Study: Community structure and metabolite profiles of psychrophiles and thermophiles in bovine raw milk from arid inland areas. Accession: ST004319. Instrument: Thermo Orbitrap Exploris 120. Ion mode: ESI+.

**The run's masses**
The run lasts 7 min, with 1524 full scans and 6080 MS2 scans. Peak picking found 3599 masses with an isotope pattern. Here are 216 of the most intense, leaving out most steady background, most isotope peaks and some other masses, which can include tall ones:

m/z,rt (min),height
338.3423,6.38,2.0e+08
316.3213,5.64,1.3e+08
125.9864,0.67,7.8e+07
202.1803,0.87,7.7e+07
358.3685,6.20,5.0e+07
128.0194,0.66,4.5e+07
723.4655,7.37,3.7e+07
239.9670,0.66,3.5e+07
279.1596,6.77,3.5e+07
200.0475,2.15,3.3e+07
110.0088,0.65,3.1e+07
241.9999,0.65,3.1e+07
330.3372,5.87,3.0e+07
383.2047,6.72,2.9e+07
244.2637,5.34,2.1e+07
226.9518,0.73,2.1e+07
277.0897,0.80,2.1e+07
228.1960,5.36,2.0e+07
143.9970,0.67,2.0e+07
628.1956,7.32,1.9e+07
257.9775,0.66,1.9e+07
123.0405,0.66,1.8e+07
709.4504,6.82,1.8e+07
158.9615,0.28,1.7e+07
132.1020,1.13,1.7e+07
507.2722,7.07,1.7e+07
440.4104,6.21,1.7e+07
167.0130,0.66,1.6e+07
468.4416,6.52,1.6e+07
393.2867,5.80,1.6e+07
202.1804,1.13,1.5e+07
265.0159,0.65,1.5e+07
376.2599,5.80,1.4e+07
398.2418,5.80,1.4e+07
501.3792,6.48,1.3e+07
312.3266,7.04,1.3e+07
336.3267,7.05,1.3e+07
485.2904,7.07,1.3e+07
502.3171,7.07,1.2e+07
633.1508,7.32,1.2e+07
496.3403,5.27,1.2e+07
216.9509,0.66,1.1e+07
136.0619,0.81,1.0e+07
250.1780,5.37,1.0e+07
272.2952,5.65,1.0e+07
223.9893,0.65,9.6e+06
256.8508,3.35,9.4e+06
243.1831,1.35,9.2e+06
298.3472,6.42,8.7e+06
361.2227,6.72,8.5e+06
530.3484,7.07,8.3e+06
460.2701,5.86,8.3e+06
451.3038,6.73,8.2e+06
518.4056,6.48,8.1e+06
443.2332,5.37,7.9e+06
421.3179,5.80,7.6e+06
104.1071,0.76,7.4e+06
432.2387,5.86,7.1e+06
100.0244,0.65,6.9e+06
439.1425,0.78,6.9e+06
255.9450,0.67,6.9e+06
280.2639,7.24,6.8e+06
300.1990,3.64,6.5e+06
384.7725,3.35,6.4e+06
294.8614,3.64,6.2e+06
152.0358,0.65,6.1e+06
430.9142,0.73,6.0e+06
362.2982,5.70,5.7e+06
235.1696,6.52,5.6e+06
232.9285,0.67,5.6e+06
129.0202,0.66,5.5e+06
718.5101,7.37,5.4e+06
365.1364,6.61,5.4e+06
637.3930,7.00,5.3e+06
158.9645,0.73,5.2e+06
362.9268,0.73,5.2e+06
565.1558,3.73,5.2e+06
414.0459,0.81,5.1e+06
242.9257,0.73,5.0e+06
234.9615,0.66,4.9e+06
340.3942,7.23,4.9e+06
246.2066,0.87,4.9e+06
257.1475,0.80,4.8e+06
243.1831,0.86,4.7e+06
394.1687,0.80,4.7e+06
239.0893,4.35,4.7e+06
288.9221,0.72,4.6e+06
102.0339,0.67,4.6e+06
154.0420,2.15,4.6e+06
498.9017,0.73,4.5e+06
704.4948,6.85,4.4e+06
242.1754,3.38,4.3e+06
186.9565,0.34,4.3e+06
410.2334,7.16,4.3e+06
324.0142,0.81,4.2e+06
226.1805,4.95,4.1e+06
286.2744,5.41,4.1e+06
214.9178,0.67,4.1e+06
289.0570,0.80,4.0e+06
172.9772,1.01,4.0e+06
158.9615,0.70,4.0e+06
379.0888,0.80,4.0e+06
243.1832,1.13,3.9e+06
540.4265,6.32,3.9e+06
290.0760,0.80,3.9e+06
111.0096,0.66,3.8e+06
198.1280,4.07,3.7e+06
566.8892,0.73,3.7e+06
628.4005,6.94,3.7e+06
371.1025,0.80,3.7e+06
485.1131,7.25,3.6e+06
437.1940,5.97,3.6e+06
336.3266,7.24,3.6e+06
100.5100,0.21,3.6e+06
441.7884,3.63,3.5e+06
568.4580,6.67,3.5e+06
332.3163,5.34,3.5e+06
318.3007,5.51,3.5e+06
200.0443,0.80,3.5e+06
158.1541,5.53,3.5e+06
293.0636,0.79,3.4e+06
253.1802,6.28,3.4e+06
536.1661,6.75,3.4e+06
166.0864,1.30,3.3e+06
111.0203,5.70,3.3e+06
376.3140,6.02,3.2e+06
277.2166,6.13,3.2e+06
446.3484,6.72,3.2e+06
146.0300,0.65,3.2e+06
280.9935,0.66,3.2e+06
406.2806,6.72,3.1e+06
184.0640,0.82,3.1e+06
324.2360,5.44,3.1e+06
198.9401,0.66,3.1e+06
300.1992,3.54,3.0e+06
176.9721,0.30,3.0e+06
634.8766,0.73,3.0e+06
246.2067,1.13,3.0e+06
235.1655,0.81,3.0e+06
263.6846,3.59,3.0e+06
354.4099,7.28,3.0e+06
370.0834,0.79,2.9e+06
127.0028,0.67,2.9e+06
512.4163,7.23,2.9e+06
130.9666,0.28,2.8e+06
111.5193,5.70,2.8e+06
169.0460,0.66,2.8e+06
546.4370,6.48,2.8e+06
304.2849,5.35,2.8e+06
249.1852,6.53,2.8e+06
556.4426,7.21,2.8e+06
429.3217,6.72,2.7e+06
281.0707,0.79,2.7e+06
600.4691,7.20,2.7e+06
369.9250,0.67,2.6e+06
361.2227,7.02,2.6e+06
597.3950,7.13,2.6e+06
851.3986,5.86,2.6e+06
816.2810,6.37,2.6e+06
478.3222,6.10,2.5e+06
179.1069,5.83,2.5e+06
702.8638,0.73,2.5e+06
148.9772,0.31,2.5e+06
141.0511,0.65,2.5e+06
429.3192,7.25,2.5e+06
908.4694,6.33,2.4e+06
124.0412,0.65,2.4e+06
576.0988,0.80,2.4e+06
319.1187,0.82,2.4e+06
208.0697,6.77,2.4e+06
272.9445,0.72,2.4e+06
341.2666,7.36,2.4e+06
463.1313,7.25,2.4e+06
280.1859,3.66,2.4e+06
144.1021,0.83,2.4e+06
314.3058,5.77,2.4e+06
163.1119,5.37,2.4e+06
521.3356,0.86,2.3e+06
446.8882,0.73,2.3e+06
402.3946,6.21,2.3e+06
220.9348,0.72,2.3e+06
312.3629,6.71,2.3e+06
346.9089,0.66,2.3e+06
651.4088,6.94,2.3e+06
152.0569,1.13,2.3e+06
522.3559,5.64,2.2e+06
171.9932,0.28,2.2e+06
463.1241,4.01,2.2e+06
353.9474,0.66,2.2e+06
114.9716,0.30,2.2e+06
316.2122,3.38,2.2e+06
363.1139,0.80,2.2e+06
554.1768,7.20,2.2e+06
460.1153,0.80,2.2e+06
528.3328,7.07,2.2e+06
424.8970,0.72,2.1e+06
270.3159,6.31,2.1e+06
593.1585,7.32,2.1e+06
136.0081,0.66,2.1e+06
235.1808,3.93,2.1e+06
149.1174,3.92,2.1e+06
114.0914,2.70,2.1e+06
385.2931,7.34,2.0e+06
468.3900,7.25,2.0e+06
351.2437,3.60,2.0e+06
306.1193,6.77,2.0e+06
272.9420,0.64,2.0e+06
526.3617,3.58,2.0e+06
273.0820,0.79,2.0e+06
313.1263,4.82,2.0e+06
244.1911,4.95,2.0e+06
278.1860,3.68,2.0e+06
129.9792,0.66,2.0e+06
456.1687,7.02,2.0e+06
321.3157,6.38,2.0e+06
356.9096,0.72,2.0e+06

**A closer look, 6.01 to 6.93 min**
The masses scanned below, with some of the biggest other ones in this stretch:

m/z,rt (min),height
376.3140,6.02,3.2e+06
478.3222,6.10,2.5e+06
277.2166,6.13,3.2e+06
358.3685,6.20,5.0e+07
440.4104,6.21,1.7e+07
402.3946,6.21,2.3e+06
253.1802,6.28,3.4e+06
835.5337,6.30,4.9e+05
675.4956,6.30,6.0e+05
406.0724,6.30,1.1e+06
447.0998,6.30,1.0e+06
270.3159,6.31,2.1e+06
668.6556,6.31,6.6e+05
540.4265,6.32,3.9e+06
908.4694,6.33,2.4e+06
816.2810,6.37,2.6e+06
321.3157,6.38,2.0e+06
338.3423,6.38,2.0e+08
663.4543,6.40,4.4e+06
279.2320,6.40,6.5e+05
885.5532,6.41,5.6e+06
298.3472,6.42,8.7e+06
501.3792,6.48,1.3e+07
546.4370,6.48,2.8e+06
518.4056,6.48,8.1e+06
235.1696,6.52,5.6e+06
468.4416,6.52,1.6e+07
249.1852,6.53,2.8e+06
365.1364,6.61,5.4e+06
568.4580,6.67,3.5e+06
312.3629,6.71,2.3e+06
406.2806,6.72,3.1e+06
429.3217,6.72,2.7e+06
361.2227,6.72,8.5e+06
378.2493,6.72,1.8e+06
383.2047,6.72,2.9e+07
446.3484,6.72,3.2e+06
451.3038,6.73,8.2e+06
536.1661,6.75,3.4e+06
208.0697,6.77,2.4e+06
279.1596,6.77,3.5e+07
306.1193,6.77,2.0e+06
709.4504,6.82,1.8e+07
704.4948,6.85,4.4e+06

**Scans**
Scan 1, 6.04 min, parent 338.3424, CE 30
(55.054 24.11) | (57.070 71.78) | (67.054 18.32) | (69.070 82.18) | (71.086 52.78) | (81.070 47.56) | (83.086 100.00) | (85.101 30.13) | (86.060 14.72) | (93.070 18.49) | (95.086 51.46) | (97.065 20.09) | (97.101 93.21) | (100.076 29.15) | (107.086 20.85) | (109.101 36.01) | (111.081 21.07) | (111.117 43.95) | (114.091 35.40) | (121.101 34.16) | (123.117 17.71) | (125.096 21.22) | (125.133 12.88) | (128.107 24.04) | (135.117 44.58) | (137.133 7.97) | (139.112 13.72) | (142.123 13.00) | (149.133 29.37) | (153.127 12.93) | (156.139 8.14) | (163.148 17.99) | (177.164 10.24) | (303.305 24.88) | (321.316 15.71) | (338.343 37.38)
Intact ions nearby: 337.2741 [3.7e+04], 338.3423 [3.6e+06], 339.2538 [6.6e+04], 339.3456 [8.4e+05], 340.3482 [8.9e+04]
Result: Ion C22H44NO+, likely [M+H]+ of C22H43NO; structure open. Likely class: Fatty Acyls.
Fragment ions:
55.054 C4H7+
57.070 C4H9+
67.054 C5H7+
69.070 C5H9+
71.086 C5H11+
81.070 C6H9+
83.086 C6H11+
85.101 C6H13+
86.060 C4H8NO+
93.070 C7H9+
95.086 C7H11+
97.065 C6H9O+
97.101 C7H13+
100.076 C5H10NO+
107.086 C8H11+
109.101 C8H13+
111.081 C7H11O+
111.117 C8H15+
114.091 C6H12NO+
121.101 C9H13+
123.117 C9H15+
125.096 C8H13O+
125.133 C9H17+
128.107 C7H14NO+
135.117 C10H15+
137.133 C10H17+
139.112 C9H15O+ (C13H29N lost)
142.123 C8H16NO+ (C14H28 lost)
149.133 C11H17+
153.127 C10H17O+ (C12H27N lost)
156.139 C9H18NO+ (C13H26 lost)
163.148 C12H19+
177.164 C13H21+
303.305 C22H39+ (H2O + NH3 lost)
321.316 C22H41O+ (NH3 lost)
338.343 C22H44NO+ (precursor)

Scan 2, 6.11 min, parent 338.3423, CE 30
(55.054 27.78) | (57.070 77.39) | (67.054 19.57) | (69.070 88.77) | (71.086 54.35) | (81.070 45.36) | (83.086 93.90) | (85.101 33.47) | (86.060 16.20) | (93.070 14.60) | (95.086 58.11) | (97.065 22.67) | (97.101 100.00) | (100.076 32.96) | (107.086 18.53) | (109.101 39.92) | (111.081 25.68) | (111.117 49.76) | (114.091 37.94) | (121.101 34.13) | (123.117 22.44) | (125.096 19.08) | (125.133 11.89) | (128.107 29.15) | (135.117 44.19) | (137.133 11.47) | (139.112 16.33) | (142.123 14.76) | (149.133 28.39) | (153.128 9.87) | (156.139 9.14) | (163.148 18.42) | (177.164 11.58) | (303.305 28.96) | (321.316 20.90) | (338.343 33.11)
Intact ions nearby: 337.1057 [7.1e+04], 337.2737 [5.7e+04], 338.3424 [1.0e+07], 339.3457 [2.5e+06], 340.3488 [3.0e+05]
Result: Ion C22H44NO+, likely [M+H]+ of C22H43NO; structure open. Likely class: Fatty Acyls.
Fragment ions:
55.054 C4H7+
57.070 C4H9+
67.054 C5H7+
69.070 C5H9+
71.086 C5H11+
81.070 C6H9+
83.086 C6H11+
85.101 C6H13+
86.060 C4H8NO+
93.070 C7H9+
95.086 C7H11+
97.065 C6H9O+
97.101 C7H13+
100.076 C5H10NO+
107.086 C8H11+
109.101 C8H13+
111.081 C7H11O+
111.117 C8H15+
114.091 C6H12NO+
121.101 C9H13+
123.117 C9H15+
125.096 C8H13O+
125.133 C9H17+
128.107 C7H14NO+
135.117 C10H15+
137.133 C10H17+
139.112 C9H15O+ (C13H29N lost)
142.123 C8H16NO+ (C14H28 lost)
149.133 C11H17+
153.128 C10H17O+ (C12H27N lost)
156.139 C9H18NO+ (C13H26 lost)
163.148 C12H19+
177.164 C13H21+
303.305 C22H39+ (H2O + NH3 lost)
321.316 C22H41O+ (NH3 lost)
338.343 C22H44NO+ (precursor)

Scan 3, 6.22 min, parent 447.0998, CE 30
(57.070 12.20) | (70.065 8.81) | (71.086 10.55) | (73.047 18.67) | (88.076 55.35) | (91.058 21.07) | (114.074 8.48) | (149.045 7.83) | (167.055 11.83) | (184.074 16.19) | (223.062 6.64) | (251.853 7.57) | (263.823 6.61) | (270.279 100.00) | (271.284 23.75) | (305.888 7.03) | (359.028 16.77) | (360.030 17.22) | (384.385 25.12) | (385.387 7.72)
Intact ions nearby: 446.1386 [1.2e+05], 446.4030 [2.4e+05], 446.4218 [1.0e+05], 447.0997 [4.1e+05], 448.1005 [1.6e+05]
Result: Tentative composition C21H21Cl2N4O3+. This ion alone may not settle the call. The spectrum may be mixed.

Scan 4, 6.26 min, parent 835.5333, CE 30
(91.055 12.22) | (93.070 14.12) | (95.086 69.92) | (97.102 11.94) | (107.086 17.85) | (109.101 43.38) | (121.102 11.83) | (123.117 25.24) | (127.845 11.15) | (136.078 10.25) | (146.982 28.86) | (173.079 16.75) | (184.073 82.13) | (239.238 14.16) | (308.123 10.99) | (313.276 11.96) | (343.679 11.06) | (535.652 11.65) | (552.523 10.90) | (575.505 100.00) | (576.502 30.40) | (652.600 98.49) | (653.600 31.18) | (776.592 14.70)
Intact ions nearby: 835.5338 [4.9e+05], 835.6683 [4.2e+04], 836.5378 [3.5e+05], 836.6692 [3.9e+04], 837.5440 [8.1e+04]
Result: Low-mass fragments fit 123.117 C9H15+, 109.101 C8H13+, 97.102 C7H13+, 95.086 C7H11+, 93.070 C7H9+, 91.055 C7H7+.

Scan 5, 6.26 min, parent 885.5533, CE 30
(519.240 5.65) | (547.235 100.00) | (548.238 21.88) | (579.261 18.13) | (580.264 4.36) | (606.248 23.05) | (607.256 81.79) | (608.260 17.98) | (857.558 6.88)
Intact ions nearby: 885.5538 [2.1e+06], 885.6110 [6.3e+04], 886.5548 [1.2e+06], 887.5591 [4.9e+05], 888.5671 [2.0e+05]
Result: Ion C55H73N4O6+, likely [M+H]+ of C55H72N4O6; structure open. Likely class: Tetrapyrroles and derivatives.
Fragment ions:
519.240 C32H31N4O3+
547.235 C33H31N4O4+
579.261 C34H35N4O5+
606.248 C35H34N4O6+•
607.256 C35H35N4O6+
857.558 C54H73N4O5+ (CO lost)

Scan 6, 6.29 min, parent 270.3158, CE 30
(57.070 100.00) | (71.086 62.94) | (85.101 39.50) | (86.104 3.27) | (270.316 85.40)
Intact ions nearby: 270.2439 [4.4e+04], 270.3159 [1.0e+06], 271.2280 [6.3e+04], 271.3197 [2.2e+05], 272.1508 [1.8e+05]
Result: The ion is C18H40N+.
Fragment ions:
57.070 C4H9+
71.086 C5H11+ (C13H29N lost)
85.101 C6H13+ (C12H27N lost)
270.316 C18H40N+ (precursor)

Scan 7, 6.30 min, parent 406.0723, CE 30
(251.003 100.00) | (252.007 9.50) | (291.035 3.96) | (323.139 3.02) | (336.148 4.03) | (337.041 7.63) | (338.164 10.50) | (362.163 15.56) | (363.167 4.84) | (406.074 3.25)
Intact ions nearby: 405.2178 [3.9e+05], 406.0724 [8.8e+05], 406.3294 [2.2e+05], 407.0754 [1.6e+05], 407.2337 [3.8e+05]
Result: Likely Difenoconazole, CC1COC(Cn2cncn2)(c2ccc(Oc3ccc(Cl)cc3)cc2Cl)O1 (C19H17Cl2N3O3, [M+H]+). Likely class: Benzene and substituted derivatives.
Fragment ions:
251.003 C13H9Cl2O+ (C6H9N3O2 lost)
337.041 C17H15Cl2O3+ (*CC1(c2ccc(Oc3ccc(Cl)cc3)cc2Cl)OCC(C)O1)
406.074 C19H18Cl2N3O3+ (precursor)
Structure candidates for C19H17Cl2N3O3 [M+H]+, most likely first:
Difenoconazole, CC1COC(Cn2cncn2)(c2ccc(Oc3ccc(Cl)cc3)cc2Cl)O1, p=0.83
CC1COC(Cn2cncn2)(c2ccccc2-c2ccc(O)c(Cl)c2Cl)O1, p=0.04
not listed, p=0.13

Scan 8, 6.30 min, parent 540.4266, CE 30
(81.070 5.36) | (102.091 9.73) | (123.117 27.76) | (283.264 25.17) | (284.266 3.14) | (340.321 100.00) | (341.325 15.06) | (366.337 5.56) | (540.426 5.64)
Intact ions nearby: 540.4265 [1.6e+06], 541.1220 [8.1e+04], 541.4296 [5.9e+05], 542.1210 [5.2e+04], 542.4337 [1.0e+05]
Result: The ion is C31H58NO6+. Likely class: Fatty Acyls.
Fragment ions:
81.070 C6H9+
102.091 C5H12NO+
123.117 C9H15+
283.264 C18H35O2+
340.321 C21H42NO2+
366.337 C23H44NO2+ (C8H14O4 lost)
540.426 C31H58NO6+ (precursor)

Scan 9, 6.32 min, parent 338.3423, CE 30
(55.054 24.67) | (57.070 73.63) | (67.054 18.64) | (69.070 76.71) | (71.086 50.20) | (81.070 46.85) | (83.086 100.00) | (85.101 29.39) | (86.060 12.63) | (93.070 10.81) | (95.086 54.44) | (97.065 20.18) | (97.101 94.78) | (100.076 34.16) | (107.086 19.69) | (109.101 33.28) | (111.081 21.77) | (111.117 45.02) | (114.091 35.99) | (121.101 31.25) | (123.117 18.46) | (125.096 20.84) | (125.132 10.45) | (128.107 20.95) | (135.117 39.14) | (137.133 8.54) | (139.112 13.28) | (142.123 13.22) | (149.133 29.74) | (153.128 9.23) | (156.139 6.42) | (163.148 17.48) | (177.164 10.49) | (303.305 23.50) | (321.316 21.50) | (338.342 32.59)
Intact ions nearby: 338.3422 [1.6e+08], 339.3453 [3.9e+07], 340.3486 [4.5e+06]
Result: The ion is C22H44NO+. Likely class: Fatty Acyls.
Fragment ions:
55.054 C4H7+
57.070 C4H9+
67.054 C5H7+
69.070 C5H9+
71.086 C5H11+
81.070 C6H9+
83.086 C6H11+
85.101 C6H13+
86.060 C4H8NO+
93.070 C7H9+
95.086 C7H11+
97.065 C6H9O+
97.101 C7H13+
100.076 C5H10NO+
107.086 C8H11+
109.101 C8H13+
111.081 C7H11O+
111.117 C8H15+
114.091 C6H12NO+
121.101 C9H13+
123.117 C9H15+
125.096 C8H13O+
125.132 C9H17+
128.107 C7H14NO+
135.117 C10H15+
137.133 C10H17+
139.112 C9H15O+ (C13H29N lost)
142.123 C8H16NO+ (C14H28 lost)
149.133 C11H17+
153.128 C10H17O+ (C12H27N lost)
156.139 C9H18NO+ (C13H26 lost)
163.148 C12H19+
177.164 C13H21+
303.305 C22H39+ (H2O + NH3 lost)
321.316 C22H41O+ (NH3 lost)
338.342 C22H44NO+ (precursor)

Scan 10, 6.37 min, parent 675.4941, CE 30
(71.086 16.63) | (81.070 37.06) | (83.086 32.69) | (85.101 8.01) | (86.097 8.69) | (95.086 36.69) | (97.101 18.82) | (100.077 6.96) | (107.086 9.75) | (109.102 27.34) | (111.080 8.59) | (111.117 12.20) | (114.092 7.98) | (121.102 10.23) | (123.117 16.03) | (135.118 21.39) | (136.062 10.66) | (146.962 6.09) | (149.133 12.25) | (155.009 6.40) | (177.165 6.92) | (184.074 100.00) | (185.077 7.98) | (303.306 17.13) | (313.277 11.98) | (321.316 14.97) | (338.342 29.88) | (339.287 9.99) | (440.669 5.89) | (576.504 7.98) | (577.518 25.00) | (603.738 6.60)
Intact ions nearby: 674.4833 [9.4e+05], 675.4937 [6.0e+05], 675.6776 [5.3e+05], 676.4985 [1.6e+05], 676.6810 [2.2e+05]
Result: Mass differences fit H3PO4 to 577.518. Low-mass fragments fit 149.133 C11H17+, 123.117 C9H15+, 121.102 C9H13+, 114.092 C6H12NO+, 111.117 C8H15+, 111.080 C7H11O+, 109.102 C8H13+, 107.086 C8H11+, 97.101 C7H13+, 95.086 C7H11+, 86.097 C5H12N+, 85.101 C6H13+, 83.086 C6H11+, 81.070 C6H9+, 71.086 C5H11+.

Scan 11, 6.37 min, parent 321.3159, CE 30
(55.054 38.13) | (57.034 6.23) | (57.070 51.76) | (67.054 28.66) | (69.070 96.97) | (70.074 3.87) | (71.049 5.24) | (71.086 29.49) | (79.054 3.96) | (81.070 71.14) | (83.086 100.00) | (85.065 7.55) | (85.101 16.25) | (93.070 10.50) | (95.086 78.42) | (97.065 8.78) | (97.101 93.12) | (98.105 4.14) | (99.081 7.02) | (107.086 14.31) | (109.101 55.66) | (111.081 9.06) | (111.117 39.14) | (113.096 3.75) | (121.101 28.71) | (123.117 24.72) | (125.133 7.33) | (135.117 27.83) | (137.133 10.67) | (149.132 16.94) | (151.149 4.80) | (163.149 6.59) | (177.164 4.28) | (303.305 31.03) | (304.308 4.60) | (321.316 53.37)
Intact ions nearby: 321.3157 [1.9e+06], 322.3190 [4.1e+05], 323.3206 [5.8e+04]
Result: This mass peaks at the same time as that of scan 1, and the two masses fit one molecule, C22H43NO, as [M+H]+ there and [M+H-NH3]+ here. That would make the ion C22H41O+.
Fragment ions:
55.054 C4H7+
57.034 C3H5O+
57.070 C4H9+
67.054 C5H7+
69.070 C5H9+
71.049 C4H7O+
71.086 C5H11+
81.070 C6H9+
83.086 C6H11+
85.065 C5H9O+
85.101 C6H13+
93.070 C7H9+
95.086 C7H11+
97.065 C6H9O+
97.101 C7H13+
99.081 C6H11O+
107.086 C8H11+
109.101 C8H13+
111.081 C7H11O+
111.117 C8H15+
121.101 C9H13+
123.117 C9H15+ (C13H26O lost)
125.133 C9H17+ (C13H24O lost)
135.117 C10H15+ (C12H26O lost)
137.133 C10H17+ (C12H24O lost)
149.132 C11H17+ (C11H24O lost)
151.149 C11H19+ (C11H22O lost)
163.149 C12H19+ (C10H22O lost)
177.164 C13H21+ (C9H20O lost)
303.305 C22H39+ (H2O lost)
321.316 C22H41O+ (precursor)

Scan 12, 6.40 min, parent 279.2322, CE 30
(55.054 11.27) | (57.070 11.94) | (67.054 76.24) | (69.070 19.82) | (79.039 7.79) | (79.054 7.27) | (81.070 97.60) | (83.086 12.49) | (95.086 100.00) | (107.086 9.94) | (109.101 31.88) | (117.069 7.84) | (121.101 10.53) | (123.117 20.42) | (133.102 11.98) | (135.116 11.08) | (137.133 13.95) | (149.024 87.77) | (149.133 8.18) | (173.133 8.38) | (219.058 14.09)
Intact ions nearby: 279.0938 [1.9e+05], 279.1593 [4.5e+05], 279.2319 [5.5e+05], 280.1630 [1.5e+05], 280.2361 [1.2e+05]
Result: The ion is C18H31O2+. Likely class: Fatty Acyls. Possibly formed in the source.
Fragment ions:
55.054 C4H7+
57.070 C4H9+
67.054 C5H7+
69.070 C5H9+
79.054 C6H7+
81.070 C6H9+ (C12H22O2 lost)
83.086 C6H11+ (C12H20O2 lost)
95.086 C7H11+ (C11H20O2 lost)
107.086 C8H11+ (C10H20O2 lost)
109.101 C8H13+ (C10H18O2 lost)
117.069 C9H9+
121.101 C9H13+ (C9H18O2 lost)
123.117 C9H15+ (C9H16O2 lost)
133.102 C10H13+ (C8H18O2 lost)
135.116 C10H15+ (C8H16O2 lost)
137.133 C10H17+ (C8H14O2 lost)
149.133 C11H17+ (C7H14O2 lost)

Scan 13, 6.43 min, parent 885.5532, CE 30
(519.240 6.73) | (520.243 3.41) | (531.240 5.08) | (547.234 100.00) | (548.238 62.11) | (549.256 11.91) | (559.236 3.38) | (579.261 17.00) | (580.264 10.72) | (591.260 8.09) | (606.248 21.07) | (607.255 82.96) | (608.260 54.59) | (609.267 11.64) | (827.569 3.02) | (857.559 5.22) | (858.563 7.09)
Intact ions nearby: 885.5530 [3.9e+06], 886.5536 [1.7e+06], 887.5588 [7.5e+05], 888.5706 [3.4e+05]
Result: Ion C55H73N4O6+, likely [M+H]+ of C55H72N4O6; structure open.
Fragment ions:
519.240 C32H31N4O3+
531.240 C33H31N4O3+
547.234 C33H31N4O4+
579.261 C34H35N4O5+
591.260 C35H35N4O5+
606.248 C35H34N4O6+•
607.255 C35H35N4O6+
857.559 C54H73N4O5+ (CO lost)

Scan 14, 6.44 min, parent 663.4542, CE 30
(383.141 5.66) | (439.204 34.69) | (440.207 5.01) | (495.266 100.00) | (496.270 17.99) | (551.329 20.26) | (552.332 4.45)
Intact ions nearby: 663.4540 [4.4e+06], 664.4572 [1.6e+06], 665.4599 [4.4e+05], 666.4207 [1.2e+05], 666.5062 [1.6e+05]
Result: Likely Tris(2,4-di-tert-butylphenyl)phosphate, CC(C)(C)c1ccc(OP(=O)(Oc2ccc(C(C)(C)C)cc2C(C)(C)C)Oc2ccc(C(C)(C)C)cc2C(C)(C)C)c(C(C)(C)C)c1 (C42H63O4P, [M+H]+). Likely class: Organic phosphoric acids and derivatives.
Fragment ions:
383.141 C22H24O4P+
439.204 C26H32O4P+
495.266 C30H40O4P+ (C12H24 lost)
551.329 C34H48O4P+ (C8H16 lost)
Structure candidates for C42H63O4P [M+H]+, most likely first:
Tris(2,4-di-tert-butylphenyl)phosphate, CC(C)(C)c1ccc(OP(=O)(Oc2ccc(C(C)(C)C)cc2C(C)(C)C)Oc2ccc(C(C)(C)C)cc2C(C)(C)C)c(C(C)(C)C)c1, p=0.83
not listed, p=0.17

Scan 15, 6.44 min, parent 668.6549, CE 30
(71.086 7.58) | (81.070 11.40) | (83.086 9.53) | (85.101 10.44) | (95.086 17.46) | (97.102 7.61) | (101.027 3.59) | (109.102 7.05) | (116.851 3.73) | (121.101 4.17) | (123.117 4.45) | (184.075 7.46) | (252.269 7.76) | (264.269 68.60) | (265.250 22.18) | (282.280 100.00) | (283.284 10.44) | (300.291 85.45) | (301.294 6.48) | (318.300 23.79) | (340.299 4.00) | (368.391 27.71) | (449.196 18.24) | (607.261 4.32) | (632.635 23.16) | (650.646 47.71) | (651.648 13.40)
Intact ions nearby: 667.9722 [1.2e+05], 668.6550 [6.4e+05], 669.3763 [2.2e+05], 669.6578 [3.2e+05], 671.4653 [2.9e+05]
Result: A weak lead: Cer 42:0;O3, C42H85NO4, [M+H]+.
Fragment ions:
71.086 C5H11+
81.070 C6H9+
83.086 C6H11+
85.101 C6H13+
95.086 C7H11+
97.102 C7H13+
109.102 C8H13+
121.101 C9H13+
123.117 C9H15+
252.269 C17H34N+
264.269 C18H34N+
282.280 C18H36NO+
300.291 C18H38NO2+
318.300 C18H40NO3+
632.635 C42H82NO2+ (2 H2O lost)
650.646 C42H84NO3+ (H2O lost)

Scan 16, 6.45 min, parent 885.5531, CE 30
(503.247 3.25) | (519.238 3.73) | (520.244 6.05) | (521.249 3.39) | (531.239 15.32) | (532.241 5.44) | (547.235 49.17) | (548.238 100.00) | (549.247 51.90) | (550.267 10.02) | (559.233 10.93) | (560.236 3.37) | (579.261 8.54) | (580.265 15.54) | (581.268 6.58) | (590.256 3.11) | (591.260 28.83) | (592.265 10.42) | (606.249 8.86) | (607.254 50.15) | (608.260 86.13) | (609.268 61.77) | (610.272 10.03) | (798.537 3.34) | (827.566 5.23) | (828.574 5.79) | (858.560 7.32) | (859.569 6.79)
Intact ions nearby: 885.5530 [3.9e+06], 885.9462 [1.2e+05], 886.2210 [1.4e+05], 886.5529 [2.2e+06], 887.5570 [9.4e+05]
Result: Tentative composition C55H73N4O6+.

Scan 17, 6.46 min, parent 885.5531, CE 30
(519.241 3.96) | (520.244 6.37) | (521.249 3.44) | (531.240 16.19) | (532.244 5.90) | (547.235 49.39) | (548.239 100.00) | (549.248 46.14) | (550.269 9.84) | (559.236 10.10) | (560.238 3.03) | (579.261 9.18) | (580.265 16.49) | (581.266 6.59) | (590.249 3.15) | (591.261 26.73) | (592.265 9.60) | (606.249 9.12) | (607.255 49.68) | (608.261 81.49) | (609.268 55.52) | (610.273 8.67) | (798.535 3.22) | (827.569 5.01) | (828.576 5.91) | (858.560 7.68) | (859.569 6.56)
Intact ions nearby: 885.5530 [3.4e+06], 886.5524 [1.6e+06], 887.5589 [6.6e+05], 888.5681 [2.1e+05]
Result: Tentative composition C55H73N4O6+.

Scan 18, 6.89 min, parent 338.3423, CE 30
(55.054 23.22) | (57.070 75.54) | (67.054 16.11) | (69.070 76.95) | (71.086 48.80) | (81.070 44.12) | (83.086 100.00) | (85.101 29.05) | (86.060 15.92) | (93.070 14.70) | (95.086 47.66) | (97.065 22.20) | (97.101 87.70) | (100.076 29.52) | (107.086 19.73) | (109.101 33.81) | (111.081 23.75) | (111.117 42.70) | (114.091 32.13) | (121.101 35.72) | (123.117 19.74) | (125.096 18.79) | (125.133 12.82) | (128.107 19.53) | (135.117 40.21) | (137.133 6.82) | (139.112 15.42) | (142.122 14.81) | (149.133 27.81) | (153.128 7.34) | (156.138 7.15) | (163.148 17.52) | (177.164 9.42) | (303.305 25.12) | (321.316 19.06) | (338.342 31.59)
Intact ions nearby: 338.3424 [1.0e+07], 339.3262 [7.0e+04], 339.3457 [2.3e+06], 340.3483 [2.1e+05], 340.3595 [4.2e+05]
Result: Ion C22H44NO+, likely [M+H]+ of C22H43NO; structure open. Likely class: Fatty Acyls.
Fragment ions:
55.054 C4H7+
57.070 C4H9+
67.054 C5H7+
69.070 C5H9+
71.086 C5H11+
81.070 C6H9+
83.086 C6H11+
85.101 C6H13+
86.060 C4H8NO+
93.070 C7H9+
95.086 C7H11+
97.065 C6H9O+
97.101 C7H13+
100.076 C5H10NO+
107.086 C8H11+
109.101 C8H13+
111.081 C7H11O+
111.117 C8H15+
114.091 C6H12NO+
121.101 C9H13+
123.117 C9H15+
125.096 C8H13O+
125.133 C9H17+
128.107 C7H14NO+
135.117 C10H15+
137.133 C10H17+
139.112 C9H15O+ (C13H29N lost)
142.122 C8H16NO+ (C14H28 lost)
149.133 C11H17+
153.128 C10H17O+ (C12H27N lost)
156.138 C9H18NO+ (C13H26 lost)
163.148 C12H19+
177.164 C13H21+
303.305 C22H39+ (H2O + NH3 lost)
321.316 C22H41O+ (NH3 lost)
338.342 C22H44NO+ (precursor)

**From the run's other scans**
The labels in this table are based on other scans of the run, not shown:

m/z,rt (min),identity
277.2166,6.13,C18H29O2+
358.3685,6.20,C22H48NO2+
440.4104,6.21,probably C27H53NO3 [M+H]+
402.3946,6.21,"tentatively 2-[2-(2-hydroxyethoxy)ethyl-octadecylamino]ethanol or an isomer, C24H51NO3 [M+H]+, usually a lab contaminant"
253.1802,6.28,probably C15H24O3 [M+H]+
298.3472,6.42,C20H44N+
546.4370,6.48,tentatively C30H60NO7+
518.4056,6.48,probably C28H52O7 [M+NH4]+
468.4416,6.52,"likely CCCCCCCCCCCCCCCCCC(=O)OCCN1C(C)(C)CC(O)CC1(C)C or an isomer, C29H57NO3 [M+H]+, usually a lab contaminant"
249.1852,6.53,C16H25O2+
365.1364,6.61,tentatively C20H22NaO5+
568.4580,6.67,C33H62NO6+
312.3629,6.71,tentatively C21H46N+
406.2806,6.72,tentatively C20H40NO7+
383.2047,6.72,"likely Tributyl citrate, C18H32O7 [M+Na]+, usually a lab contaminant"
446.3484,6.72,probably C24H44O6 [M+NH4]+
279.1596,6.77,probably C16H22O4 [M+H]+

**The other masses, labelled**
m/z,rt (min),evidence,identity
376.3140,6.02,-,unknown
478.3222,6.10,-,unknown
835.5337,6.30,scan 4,unknown
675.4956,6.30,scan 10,unknown
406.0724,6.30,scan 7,"likely Difenoconazole, C19H17Cl2N3O3 [M+H]+"
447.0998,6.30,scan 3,tentatively C21H21Cl2N4O3+ (the spectrum may be mixed)
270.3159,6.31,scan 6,C18H40N+
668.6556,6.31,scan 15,"tentatively Cer 42:0;O3, C42H85NO4 [M+H]+"
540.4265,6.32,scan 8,C31H58NO6+
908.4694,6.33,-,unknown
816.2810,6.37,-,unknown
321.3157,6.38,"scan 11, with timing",probably [M+H-NH3]+ of the molecule that gives 338.3423 (C22H43NO)
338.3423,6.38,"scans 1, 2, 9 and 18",probably C22H43NO [M+H]+
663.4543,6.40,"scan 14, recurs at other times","likely Tris(2,4-di-tert-butylphenyl)phosphate, C42H63O4P [M+H]+, usually a lab contaminant (perhaps background, or a peak's tail)"
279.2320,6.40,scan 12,C18H31O2+
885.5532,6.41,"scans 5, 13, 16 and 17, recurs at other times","probably C55H72N4O6 [M+H]+ (perhaps background, or a peak's tail)"
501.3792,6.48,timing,probably [M+H]+ of the molecule that gives 518.4056 (C28H52O7)
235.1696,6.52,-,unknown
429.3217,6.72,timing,probably [M+H]+ of the molecule that gives 446.3484 (C24H44O6)
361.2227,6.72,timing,"probably [M+H]+ of the molecule that gives 383.2047 (likely Tributyl citrate), usually a lab contaminant"
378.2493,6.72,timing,"probably [M+NH4]+ of the molecule that gives 383.2047 (likely Tributyl citrate), usually a lab contaminant"
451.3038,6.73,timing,probably [M+Na]+ of the molecule that gives 446.3484 (C24H44O6)
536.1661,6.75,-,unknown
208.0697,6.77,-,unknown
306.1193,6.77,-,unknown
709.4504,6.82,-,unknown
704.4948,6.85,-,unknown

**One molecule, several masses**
- At 6.38 min, 2 masses probably come from one molecule, C22H43NO: 338.3423 [M+H]+ and 321.3157 [M+H-NH3]+.
- At 6.48 min, 2 masses probably come from one molecule, C28H52O7: 518.4056 [M+NH4]+ and 501.3792 [M+H]+.
- At 6.72 min, 3 masses probably come from one molecule, likely Tributyl citrate (C18H32O7), usually a lab contaminant: 383.2047 [M+Na]+, 361.2227 [M+H]+ and 378.2493 [M+NH4]+.
- At 6.72 min, 3 masses probably come from one molecule, C24H44O6: 446.3484 [M+NH4]+, 429.3217 [M+H]+ and 451.3038 [M+Na]+.